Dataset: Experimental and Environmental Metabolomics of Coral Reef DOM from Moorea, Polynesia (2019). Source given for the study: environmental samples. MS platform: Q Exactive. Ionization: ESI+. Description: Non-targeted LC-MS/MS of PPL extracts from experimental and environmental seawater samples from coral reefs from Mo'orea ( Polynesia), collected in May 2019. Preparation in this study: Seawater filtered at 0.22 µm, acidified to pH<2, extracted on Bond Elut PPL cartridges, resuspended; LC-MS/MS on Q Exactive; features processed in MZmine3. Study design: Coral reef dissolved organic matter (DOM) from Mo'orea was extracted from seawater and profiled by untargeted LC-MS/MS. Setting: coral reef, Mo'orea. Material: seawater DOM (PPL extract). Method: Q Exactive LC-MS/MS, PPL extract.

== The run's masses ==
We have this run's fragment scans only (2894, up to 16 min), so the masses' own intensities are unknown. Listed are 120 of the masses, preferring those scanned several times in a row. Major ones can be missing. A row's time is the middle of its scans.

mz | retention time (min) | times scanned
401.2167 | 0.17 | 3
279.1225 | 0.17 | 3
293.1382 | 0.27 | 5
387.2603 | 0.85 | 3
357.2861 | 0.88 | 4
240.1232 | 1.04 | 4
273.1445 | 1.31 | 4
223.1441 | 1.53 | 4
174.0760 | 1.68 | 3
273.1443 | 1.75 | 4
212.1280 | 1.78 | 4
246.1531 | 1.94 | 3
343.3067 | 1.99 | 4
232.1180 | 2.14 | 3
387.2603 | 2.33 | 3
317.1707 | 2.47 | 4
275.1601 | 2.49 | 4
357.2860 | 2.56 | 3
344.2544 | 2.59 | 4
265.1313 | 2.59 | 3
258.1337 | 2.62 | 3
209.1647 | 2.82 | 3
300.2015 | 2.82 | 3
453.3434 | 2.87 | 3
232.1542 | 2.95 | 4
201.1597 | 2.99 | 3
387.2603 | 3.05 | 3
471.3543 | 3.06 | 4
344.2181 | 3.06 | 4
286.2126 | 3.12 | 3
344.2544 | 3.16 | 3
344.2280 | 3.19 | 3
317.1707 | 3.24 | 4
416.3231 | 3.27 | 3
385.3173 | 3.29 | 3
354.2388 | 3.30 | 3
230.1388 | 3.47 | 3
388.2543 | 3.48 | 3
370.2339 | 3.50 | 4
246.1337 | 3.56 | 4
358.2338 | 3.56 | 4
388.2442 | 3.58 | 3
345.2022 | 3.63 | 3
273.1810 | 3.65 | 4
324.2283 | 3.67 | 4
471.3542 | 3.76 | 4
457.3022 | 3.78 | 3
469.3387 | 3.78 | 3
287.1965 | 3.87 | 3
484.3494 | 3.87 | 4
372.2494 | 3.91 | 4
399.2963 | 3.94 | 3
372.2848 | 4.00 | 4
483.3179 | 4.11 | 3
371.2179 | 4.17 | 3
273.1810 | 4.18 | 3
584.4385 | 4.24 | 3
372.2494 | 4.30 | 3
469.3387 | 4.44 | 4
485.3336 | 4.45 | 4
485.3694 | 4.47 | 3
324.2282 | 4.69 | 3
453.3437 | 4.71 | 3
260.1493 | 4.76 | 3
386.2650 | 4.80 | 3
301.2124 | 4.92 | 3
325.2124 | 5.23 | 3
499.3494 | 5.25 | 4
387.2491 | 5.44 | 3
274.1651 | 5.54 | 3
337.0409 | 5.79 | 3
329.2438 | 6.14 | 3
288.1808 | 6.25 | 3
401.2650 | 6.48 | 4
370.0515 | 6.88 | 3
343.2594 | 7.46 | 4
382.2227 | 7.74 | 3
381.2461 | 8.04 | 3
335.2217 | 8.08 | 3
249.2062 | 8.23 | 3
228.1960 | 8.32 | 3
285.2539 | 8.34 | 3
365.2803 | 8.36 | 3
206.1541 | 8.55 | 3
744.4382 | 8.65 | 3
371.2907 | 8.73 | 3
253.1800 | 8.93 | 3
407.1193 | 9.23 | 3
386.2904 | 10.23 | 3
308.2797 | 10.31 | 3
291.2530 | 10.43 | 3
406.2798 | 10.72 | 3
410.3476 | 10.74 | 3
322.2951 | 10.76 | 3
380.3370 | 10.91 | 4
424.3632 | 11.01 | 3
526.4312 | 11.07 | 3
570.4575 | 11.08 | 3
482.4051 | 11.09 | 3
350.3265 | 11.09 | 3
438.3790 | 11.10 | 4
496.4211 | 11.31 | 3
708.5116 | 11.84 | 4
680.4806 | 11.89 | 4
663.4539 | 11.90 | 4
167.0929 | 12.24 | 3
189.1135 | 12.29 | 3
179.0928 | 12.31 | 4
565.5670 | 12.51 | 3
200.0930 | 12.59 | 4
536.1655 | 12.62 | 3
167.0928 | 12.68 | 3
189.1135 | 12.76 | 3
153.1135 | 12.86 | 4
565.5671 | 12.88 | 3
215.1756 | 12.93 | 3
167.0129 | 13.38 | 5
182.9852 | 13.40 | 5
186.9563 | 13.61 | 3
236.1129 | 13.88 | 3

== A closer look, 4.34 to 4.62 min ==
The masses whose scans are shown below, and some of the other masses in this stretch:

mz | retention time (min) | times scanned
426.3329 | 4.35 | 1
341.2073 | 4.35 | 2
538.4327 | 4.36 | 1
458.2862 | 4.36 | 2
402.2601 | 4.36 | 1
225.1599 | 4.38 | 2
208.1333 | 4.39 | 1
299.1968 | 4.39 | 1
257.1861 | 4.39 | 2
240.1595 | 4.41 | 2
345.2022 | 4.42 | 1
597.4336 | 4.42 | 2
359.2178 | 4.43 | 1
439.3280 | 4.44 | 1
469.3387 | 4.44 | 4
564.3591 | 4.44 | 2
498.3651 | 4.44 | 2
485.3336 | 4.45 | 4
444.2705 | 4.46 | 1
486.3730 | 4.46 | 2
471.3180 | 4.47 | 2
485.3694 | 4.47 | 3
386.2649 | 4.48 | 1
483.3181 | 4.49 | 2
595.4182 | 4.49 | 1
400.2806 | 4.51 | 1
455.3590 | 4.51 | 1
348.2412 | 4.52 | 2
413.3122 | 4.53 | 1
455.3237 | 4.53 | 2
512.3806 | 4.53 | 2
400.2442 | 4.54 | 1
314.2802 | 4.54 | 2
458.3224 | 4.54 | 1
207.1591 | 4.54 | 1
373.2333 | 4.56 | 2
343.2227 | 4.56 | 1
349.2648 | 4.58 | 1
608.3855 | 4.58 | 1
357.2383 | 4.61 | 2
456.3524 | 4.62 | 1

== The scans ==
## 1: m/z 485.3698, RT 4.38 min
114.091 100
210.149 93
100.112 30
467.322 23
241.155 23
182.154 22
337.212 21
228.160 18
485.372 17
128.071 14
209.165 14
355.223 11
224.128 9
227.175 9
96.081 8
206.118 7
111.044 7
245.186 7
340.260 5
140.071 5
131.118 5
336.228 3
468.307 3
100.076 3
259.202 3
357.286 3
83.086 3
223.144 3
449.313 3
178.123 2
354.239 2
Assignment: Likely formula C25H48N4O5 ([M+H]+, ion C25H49N4O5+). This scan alone may not settle the call.
Peaks:
- m/z 485.372 C25H49N4O5+ (precursor)
- m/z 355.223 C18H31N2O5+
- m/z 340.260 C18H34N3O3+
- m/z 245.186 C12H25N2O3+
- m/z 241.155 C12H21N2O3+
- m/z 228.160 C12H22NO3+
- m/z 227.175 C12H23N2O2+
- m/z 224.128 C12H18NO3+
- m/z 210.149 C12H20NO2+
- m/z 209.165 C12H21N2O+
- m/z 206.118 C12H16NO2+
- m/z 182.154 C11H20NO+
- m/z 140.071 C7H10NO2+
- m/z 131.118 C6H15N2O+
- m/z 114.091 C6H12NO+
- m/z 111.044 C6H7O2+
- m/z 100.112 C6H14N+
- m/z 96.081 C6H10N+

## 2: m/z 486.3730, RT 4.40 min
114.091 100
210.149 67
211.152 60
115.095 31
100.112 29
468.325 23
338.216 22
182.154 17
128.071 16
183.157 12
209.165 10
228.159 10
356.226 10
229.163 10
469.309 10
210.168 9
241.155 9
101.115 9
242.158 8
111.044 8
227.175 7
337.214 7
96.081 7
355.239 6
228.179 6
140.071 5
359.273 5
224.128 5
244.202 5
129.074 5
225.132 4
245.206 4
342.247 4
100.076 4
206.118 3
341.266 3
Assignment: Likely formula C25H48N4O5 ([M+H]+, ion C25H49N4O5+). What was isolated is the M+1 isotope of that ion.

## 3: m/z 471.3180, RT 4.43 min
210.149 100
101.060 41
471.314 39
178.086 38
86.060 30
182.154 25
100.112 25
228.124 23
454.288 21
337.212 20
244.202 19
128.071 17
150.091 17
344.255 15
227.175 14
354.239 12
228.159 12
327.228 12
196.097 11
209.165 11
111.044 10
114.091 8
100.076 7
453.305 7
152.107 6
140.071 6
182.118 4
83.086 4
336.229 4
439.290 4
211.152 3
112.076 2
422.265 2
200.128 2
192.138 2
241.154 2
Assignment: Likely formula C23H42N4O6 ([M+H]+, ion C23H43N4O6+).
Peaks:
- m/z 471.314 C23H43N4O6+ (precursor)
- m/z 354.239 C18H32N3O4+
- m/z 344.255 C17H34N3O4+
- m/z 337.212 C18H29N2O4+
- m/z 327.228 C17H31N2O4+
- m/z 244.202 C12H26N3O2+
- m/z 228.159 C12H22NO3+
- m/z 228.124 C11H18NO4+
- m/z 227.175 C12H23N2O2+
- m/z 210.149 C12H20NO2+
- m/z 209.165 C12H21N2O+
- m/z 196.097 C10H14NO3+
- m/z 182.154 C11H20NO+
- m/z 182.118 C10H16NO2+
- m/z 178.086 C10H12NO2+
- m/z 152.107 C9H14NO+
- m/z 150.091 C9H12NO+
- m/z 140.071 C7H10NO2+
- m/z 114.091 C6H12NO+
- m/z 111.044 C6H7O2+
- m/z 101.060 C5H9O2+
- m/z 100.112 C6H14N+
- m/z 100.076 C5H10NO+
- m/z 86.060 C4H8NO+

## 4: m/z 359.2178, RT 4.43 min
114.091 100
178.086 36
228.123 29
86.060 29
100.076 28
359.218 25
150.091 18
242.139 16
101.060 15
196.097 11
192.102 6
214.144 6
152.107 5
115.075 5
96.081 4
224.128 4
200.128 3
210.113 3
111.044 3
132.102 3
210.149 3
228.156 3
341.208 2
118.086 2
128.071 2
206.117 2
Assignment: Likely formula C17H30N2O6 ([M+H]+, ion C17H31N2O6+). Class: Carboxylic acids and derivatives.
Peaks:
- m/z 359.218 C17H31N2O6+ (precursor)
- m/z 242.139 C12H20NO4+
- m/z 228.123 C11H18NO4+
- m/z 214.144 C11H20NO3+
- m/z 196.097 C10H14NO3+
- m/z 192.102 C11H14NO2+
- m/z 178.086 C10H12NO2+
- m/z 152.107 C9H14NO+
- m/z 150.091 C9H12NO+
- m/z 115.075 C6H11O2+
- m/z 114.091 C6H12NO+
- m/z 101.060 C5H9O2+
- m/z 100.076 C5H10NO+
- m/z 86.060 C4H8NO+

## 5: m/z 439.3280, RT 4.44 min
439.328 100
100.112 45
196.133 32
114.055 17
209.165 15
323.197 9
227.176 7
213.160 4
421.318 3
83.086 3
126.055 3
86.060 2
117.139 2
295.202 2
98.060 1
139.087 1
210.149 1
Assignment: Likely formula C23H42N4O4 ([M+H]+, ion C23H43N4O4+).
Ranked candidates for C23H42N4O4 [M+H]+:
- O=C1CCCCC(=O)NCCCCCCNC(=O)CCCC(=O)NCCCCCCN1 (in silico) 0.17
- something else 0.83
Peaks:
- m/z 439.328 C23H43N4O4+ (precursor)
- m/z 421.318 C23H41N4O3+
- m/z 323.197 C17H27N2O4+
- m/z 295.202 C16H27N2O3+
- m/z 227.176 C12H23N2O2+
- m/z 213.160 C11H21N2O2+
- m/z 209.165 C12H21N2O+
- m/z 196.133 C11H18NO2+
- m/z 126.055 C6H8NO2+
- m/z 117.139 C6H17N2+
- m/z 114.055 C5H8NO2+
- m/z 100.112 C6H14N+
- m/z 86.060 C4H8NO+
- m/z 83.086 C6H11+

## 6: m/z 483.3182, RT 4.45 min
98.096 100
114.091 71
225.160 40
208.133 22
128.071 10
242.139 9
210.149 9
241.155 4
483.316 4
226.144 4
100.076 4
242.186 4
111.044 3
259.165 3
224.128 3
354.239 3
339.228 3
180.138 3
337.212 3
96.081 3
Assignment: Ion formula C24H43N4O6+; adduct and structure open.
Peaks:
- m/z 483.316 C24H43N4O6+ (precursor)
- m/z 242.139 C12H20NO4+
- m/z 241.155 C12H21N2O3+
- m/z 226.144 C12H20NO3+
- m/z 225.160 C12H21N2O2+
- m/z 210.149 C12H20NO2+
- m/z 208.133 C12H18NO2+
- m/z 114.091 C6H12NO+
- m/z 100.076 C5H10NO+
- m/z 98.096 C6H12N+

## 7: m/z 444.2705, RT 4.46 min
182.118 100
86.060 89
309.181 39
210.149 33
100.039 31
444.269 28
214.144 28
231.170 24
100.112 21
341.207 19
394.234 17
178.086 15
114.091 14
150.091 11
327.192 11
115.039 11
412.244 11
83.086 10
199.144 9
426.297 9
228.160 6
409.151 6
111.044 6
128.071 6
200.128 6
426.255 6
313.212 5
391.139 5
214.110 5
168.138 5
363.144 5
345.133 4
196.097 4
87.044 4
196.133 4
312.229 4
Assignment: Likely formula C21H37N3O7 ([M+H]+, ion C21H38N3O7+).
Peaks:
- m/z 444.269 C21H38N3O7+ (precursor)
- m/z 412.244 C20H34N3O6+
- m/z 394.234 C20H32N3O5+
- m/z 341.207 C17H29N2O5+
- m/z 327.192 C16H27N2O5+
- m/z 313.212 C16H29N2O4+
- m/z 309.181 C16H25N2O4+
- m/z 231.170 C11H23N2O3+
- m/z 228.160 C12H22NO3+
- m/z 214.144 C11H20NO3+
- m/z 210.149 C12H20NO2+
- m/z 200.128 C10H18NO3+
- m/z 199.144 C10H19N2O2+
- m/z 196.097 C10H14NO3+
- m/z 182.118 C10H16NO2+
- m/z 178.086 C10H12NO2+
- m/z 168.138 C10H18NO+
- m/z 150.091 C9H12NO+
- m/z 115.039 C5H7O3+
- m/z 114.091 C6H12NO+
- m/z 111.044 C6H7O2+
- m/z 100.112 C6H14N+
- m/z 100.039 C4H6NO2+
- m/z 87.044 C4H7O2+
- m/z 86.060 C4H8NO+
- m/z 83.086 C6H11+

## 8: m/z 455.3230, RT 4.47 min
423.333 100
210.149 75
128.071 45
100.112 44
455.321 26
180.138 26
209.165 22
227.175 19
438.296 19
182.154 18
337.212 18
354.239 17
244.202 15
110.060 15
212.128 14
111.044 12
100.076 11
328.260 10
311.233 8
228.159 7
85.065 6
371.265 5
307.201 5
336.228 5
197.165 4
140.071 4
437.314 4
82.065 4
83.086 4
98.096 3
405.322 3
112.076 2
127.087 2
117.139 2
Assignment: Ion formula C23H43N4O5+; adduct and structure open.
Peaks:
- m/z 455.321 C23H43N4O5+ (precursor)
- m/z 438.296 C23H40N3O5+
- m/z 437.314 C23H41N4O4+
- m/z 371.265 C18H35N4O4+
- m/z 354.239 C18H32N3O4+
- m/z 337.212 C18H29N2O4+
- m/z 336.228 C18H30N3O3+
- m/z 328.260 C17H34N3O3+
- m/z 311.233 C17H31N2O3+
- m/z 307.201 C17H27N2O3+
- m/z 244.202 C12H26N3O2+
- m/z 228.159 C12H22NO3+
- m/z 227.175 C12H23N2O2+
- m/z 212.128 C11H18NO3+
- m/z 210.149 C12H20NO2+
- m/z 209.165 C12H21N2O+
- m/z 197.165 C11H21N2O+
- m/z 182.154 C11H20NO+
- m/z 180.138 C11H18NO+
- m/z 140.071 C7H10NO2+
- m/z 111.044 C6H7O2+
- m/z 110.060 C6H8NO+
- m/z 100.112 C6H14N+
- m/z 100.076 C5H10NO+
- m/z 85.065 C5H9O+

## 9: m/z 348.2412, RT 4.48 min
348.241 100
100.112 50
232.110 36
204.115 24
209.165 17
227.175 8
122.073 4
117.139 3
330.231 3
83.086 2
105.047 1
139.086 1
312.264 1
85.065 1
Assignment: Tentative composition C17H35ClN3O2+.
Ranked candidates for C17H34ClN3O2 [M+H]+:
- NCCCCCCNC(=O)CCCCC(=O)NCCCCCCl (in silico) 0.17
- something else 0.83
Peaks:
- m/z 348.241 C17H35ClN3O2+ (precursor)
- m/z 330.231 C17H33ClN3O+
- m/z 232.110 C11H19ClNO2+
- m/z 227.175 C12H23N2O2+
- m/z 204.115 C10H19ClNO+
- m/z 122.073 C5H13ClN+
- m/z 117.139 C6H17N2+
- m/z 100.112 C6H14N+
- m/z 83.086 C6H11+

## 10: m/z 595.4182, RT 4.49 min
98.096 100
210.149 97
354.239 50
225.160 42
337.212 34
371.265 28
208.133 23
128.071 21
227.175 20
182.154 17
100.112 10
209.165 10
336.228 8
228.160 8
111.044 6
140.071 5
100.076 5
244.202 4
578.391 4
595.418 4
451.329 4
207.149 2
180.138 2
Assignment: Tentative composition C30H55N6O6+.
Ranked candidates for C30H51N5O6 [M+NH4]+:
- CC(C)NC(=O)Nc1ccc2c(c1)C(=O)N(C(C)CO)CC(C)C(CN(C)C(=O)NC(C)C)OCCCCC(C)O2 0.13
- something else 0.87
Peaks:
- m/z 595.418 C30H55N6O6+ (precursor)
- m/z 578.391 C30H52N5O6+
- m/z 371.265 C18H35N4O4+
- m/z 354.239 C18H32N3O4+
- m/z 337.212 C18H29N2O4+
- m/z 336.228 C18H30N3O3+
- m/z 244.202 C12H26N3O2+
- m/z 228.160 C12H22NO3+
- m/z 227.175 C12H23N2O2+
- m/z 225.160 C12H21N2O2+
- m/z 210.149 C12H20NO2+
- m/z 209.165 C12H21N2O+
- m/z 208.133 C12H18NO2+
- m/z 182.154 C11H20NO+
- m/z 140.071 C7H10NO2+
- m/z 111.044 C6H7O2+
- m/z 100.112 C6H14N+
- m/z 100.076 C5H10NO+
- m/z 98.096 C6H12N+

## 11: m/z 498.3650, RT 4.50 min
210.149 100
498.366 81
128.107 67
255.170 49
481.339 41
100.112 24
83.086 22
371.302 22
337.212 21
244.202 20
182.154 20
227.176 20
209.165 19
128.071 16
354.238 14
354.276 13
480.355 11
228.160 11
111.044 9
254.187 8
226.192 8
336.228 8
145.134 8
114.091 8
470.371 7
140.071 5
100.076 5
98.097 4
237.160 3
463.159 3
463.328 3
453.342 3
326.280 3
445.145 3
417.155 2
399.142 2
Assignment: Likely formula C25H47N5O5 ([M+H]+, ion C25H48N5O5+).
Peaks:
- m/z 498.366 C25H48N5O5+ (precursor)
- m/z 481.339 C25H45N4O5+
- m/z 480.355 C25H46N5O4+
- m/z 470.371 C24H48N5O4+
- m/z 371.302 C19H39N4O3+
- m/z 354.276 C19H36N3O3+
- m/z 354.238 C18H32N3O4+
- m/z 337.212 C18H29N2O4+
- m/z 336.228 C18H30N3O3+
- m/z 255.170 C13H23N2O3+
- m/z 254.187 C13H24N3O2+
- m/z 244.202 C12H26N3O2+
- m/z 228.160 C12H22NO3+
- m/z 227.176 C12H23N2O2+
- m/z 226.192 C12H24N3O+
- m/z 210.149 C12H20NO2+
- m/z 209.165 C12H21N2O+
- m/z 182.154 C11H20NO+
- m/z 145.134 C7H17N2O+
- m/z 140.071 C7H10NO2+
- m/z 128.107 C7H14NO+
- m/z 114.091 C6H12NO+
- m/z 111.044 C6H7O2+
- m/z 100.112 C6H14N+
- m/z 100.076 C5H10NO+
- m/z 83.086 C6H11+

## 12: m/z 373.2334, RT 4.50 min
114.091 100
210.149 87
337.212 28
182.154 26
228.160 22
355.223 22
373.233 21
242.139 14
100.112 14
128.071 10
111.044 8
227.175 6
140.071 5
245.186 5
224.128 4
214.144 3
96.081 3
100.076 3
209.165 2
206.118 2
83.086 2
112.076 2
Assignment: [M+H]+ of C18H32N2O6; a weak lead is O=C(O)CCCCC(=O)NCCCCCCNC(=O)CCCCC(=O)O or something close to it. Class: Carboxylic acids and derivatives.
Ranked candidates for C18H32N2O6 [M+H]+:
- O=C(O)CCCCC(=O)NCCCCCCNC(=O)CCCCC(=O)O 0.25
- something else 0.75
Peaks:
- m/z 373.233 C18H33N2O6+ (precursor)
- m/z 355.223 C18H31N2O5+
- m/z 337.212 C18H29N2O4+
- m/z 245.186 C12H25N2O3+
- m/z 242.139 C12H20NO4+
- m/z 228.160 C12H22NO3+
- m/z 227.175 C12H23N2O2+
- m/z 210.149 C12H20NO2+
- m/z 182.154 C11H20NO+
- m/z 140.071 C7H10NO2+
- m/z 114.091 C6H12NO+
- m/z 111.044 C6H7O2+
- m/z 100.112 C6H14N+

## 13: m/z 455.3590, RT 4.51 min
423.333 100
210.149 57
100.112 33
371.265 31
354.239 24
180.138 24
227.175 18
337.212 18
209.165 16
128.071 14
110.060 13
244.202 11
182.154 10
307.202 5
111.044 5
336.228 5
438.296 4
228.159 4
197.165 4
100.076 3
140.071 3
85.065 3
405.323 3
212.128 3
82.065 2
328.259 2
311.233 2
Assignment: Level 4: C24H46N4O4 | [M+H]+.
Peaks:
- m/z 423.333 C23H43N4O3+
- m/z 371.265 C18H35N4O4+
- m/z 354.239 C18H32N3O4+
- m/z 244.202 C12H26N3O2+
- m/z 228.159 C12H22NO3+
- m/z 227.175 C12H23N2O2+
- m/z 210.149 C12H20NO2+
- m/z 209.165 C12H21N2O+
- m/z 197.165 C11H21N2O+
- m/z 182.154 C11H20NO+
- m/z 180.138 C11H18NO+
- m/z 111.044 C6H7O2+
- m/z 110.060 C6H8NO+
- m/z 100.112 C6H14N+

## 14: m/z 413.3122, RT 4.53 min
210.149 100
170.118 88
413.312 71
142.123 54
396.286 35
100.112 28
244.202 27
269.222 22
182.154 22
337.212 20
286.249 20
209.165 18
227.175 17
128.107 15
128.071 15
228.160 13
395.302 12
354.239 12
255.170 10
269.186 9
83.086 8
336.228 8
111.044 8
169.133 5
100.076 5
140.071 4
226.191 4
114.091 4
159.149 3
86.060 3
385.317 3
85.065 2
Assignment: Likely formula C21H40N4O4 ([M+H]+, ion C21H41N4O4+).
Peaks:
- m/z 413.312 C21H41N4O4+ (precursor)
- m/z 396.286 C21H38N3O4+
- m/z 395.302 C21H39N4O3+
- m/z 354.239 C18H32N3O4+
- m/z 336.228 C18H30N3O3+
- m/z 286.249 C15H32N3O2+
- m/z 269.222 C15H29N2O2+
- m/z 269.186 C14H25N2O3+
- m/z 255.170 C13H23N2O3+
- m/z 244.202 C12H26N3O2+
- m/z 228.160 C12H22NO3+
- m/z 227.175 C12H23N2O2+
- m/z 210.149 C12H20NO2+
- m/z 209.165 C12H21N2O+
- m/z 182.154 C11H20NO+
- m/z 170.118 C9H16NO2+
- m/z 169.133 C9H17N2O+
- m/z 142.123 C8H16NO+
- m/z 140.071 C7H10NO2+
- m/z 128.107 C7H14NO+
- m/z 111.044 C6H7O2+
- m/z 100.112 C6H14N+
- m/z 100.076 C5H10NO+
- m/z 83.086 C6H11+

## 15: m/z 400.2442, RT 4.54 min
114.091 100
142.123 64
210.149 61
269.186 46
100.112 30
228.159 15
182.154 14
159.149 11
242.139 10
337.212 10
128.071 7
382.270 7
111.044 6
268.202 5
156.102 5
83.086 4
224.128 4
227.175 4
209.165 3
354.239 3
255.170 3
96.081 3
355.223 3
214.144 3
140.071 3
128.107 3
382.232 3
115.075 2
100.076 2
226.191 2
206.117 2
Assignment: Tentative composition C19H34N3O6+. This ion alone may not settle the call.
Peaks:
- m/z 337.212 C18H29N2O4+
- m/z 269.186 C14H25N2O3+
- m/z 268.202 C14H26N3O2+
- m/z 242.139 C12H20NO4+
- m/z 228.159 C12H22NO3+
- m/z 210.149 C12H20NO2+
- m/z 182.154 C11H20NO+
- m/z 159.149 C8H19N2O+
- m/z 156.102 C8H14NO2+
- m/z 142.123 C8H16NO+
- m/z 114.091 C6H12NO+
- m/z 111.044 C6H7O2+
- m/z 100.112 C6H14N+
- m/z 83.086 C6H11+

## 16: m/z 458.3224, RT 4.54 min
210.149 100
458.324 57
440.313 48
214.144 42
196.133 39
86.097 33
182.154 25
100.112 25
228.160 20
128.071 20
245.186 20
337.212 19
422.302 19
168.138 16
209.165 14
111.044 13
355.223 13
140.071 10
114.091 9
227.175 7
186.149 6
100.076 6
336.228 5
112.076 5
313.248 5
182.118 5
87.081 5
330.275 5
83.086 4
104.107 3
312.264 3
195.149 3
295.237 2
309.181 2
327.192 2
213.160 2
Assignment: Likely formula C23H43N3O6 ([M+H]+, ion C23H44N3O6+).
Peaks:
- m/z 458.324 C23H44N3O6+ (precursor)
- m/z 440.313 C23H42N3O5+
- m/z 422.302 C23H40N3O4+
- m/z 355.223 C18H31N2O5+
- m/z 330.275 C17H36N3O3+
- m/z 313.248 C17H33N2O3+
- m/z 245.186 C12H25N2O3+
- m/z 228.160 C12H22NO3+
- m/z 227.175 C12H23N2O2+
- m/z 214.144 C11H20NO3+
- m/z 210.149 C12H20NO2+
- m/z 209.165 C12H21N2O+
- m/z 196.133 C11H18NO2+
- m/z 186.149 C10H20NO2+
- m/z 182.154 C11H20NO+
- m/z 182.118 C10H16NO2+
- m/z 168.138 C10H18NO+
- m/z 140.071 C7H10NO2+
- m/z 114.091 C6H12NO+
- m/z 112.076 C6H10NO+
- m/z 111.044 C6H7O2+
- m/z 100.112 C6H14N+
- m/z 100.076 C5H10NO+
- m/z 87.081 C5H11O+
- m/z 86.097 C5H12N+

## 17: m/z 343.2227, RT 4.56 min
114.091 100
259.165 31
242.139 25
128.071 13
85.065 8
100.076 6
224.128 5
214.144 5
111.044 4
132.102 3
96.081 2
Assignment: Likely formula C17H30N2O5 ([M+H]+, ion C17H31N2O5+).
Peaks:
- m/z 259.165 C12H23N2O4+
- m/z 242.139 C12H20NO4+
- m/z 224.128 C12H18NO3+
- m/z 214.144 C11H20NO3+
- m/z 114.091 C6H12NO+
- m/z 100.076 C5H10NO+
- m/z 85.065 C5H9O+

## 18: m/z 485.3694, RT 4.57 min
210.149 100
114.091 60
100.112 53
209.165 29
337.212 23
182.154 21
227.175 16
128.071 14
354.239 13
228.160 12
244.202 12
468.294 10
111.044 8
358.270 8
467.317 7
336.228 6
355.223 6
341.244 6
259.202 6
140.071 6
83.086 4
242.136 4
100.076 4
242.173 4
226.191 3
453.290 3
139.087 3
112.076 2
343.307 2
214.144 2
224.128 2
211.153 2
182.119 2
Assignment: Likely formula C25H48N4O5 ([M+H]+, ion C25H49N4O5+). This scan alone may not settle the call.
Peaks:
- m/z 358.270 C18H36N3O4+
- m/z 355.223 C18H31N2O5+
- m/z 354.239 C18H32N3O4+
- m/z 341.244 C18H33N2O4+
- m/z 259.202 C13H27N2O3+
- m/z 244.202 C12H26N3O2+
- m/z 228.160 C12H22NO3+
- m/z 227.175 C12H23N2O2+
- m/z 210.149 C12H20NO2+
- m/z 209.165 C12H21N2O+
- m/z 182.154 C11H20NO+
- m/z 140.071 C7H10NO2+
- m/z 114.091 C6H12NO+
- m/z 111.044 C6H7O2+
- m/z 100.112 C6H14N+
- m/z 83.086 C6H11+

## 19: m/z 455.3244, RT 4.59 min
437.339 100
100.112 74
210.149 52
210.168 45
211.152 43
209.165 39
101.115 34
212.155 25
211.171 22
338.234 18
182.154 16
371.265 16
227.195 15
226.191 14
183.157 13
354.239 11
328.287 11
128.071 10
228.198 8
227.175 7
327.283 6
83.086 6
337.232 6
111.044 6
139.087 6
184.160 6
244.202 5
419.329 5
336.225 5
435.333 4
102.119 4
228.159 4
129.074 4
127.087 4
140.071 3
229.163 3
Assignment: Tentative composition C23H43N4O5+. This scan alone may not settle the call.

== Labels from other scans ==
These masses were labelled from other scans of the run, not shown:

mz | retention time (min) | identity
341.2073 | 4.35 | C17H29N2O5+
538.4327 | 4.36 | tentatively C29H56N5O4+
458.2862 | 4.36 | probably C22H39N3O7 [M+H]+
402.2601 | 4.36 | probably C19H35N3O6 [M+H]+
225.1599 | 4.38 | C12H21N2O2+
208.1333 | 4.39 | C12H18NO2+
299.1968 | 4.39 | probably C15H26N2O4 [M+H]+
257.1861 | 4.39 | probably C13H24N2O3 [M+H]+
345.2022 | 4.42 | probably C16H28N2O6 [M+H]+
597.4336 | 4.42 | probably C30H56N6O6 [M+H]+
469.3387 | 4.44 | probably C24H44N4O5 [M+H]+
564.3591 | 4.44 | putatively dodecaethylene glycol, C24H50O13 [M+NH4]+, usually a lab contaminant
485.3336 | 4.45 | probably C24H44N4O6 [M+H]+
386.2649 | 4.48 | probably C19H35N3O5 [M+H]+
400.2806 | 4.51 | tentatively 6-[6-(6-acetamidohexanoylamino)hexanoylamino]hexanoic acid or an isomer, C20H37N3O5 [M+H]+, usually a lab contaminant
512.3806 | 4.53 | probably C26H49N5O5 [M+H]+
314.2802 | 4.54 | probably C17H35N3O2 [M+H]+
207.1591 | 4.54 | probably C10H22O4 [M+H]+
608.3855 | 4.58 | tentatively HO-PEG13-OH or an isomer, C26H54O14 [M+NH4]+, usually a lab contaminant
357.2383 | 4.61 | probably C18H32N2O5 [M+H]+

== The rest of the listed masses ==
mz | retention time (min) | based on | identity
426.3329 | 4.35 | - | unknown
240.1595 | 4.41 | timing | probably [M+H-NH3]+ of the molecule that gives 257.1861 (C13H24N2O3)
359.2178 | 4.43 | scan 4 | probably C17H30N2O6 [M+H]+
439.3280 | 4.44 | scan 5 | probably C23H42N4O4 [M+H]+
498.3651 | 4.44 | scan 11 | probably C25H47N5O5 [M+H]+
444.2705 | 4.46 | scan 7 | probably C21H37N3O7 [M+H]+
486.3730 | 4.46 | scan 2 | perhaps an isotope peak of C25H49N4O5+
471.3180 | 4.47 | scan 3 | probably C23H42N4O6 [M+H]+
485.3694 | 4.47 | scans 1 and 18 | probably C25H48N4O5 [M+H]+
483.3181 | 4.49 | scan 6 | C24H43N4O6+
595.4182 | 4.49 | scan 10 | tentatively C30H55N6O6+
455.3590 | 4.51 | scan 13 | probably C24H46N4O4 [M+H]+
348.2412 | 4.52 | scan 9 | tentatively C17H35ClN3O2+
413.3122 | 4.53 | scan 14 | probably C21H40N4O4 [M+H]+
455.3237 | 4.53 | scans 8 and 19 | C23H43N4O5+
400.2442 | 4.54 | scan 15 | tentatively C19H34N3O6+
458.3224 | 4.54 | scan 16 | probably C23H43N3O6 [M+H]+
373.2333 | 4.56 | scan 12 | tentatively O=C(O)CCCCC(=O)NCCCCCCNC(=O)CCCCC(=O)O or an isomer, C18H32N2O6 [M+H]+, usually a lab contaminant
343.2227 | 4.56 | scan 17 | probably C17H30N2O5 [M+H]+
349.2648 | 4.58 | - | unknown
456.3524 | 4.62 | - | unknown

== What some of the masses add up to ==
- At 4.39 min, 2 masses probably come from one molecule, C13H24N2O3: 257.1861 [M+H]+ and 240.1595 [M+H-NH3]+.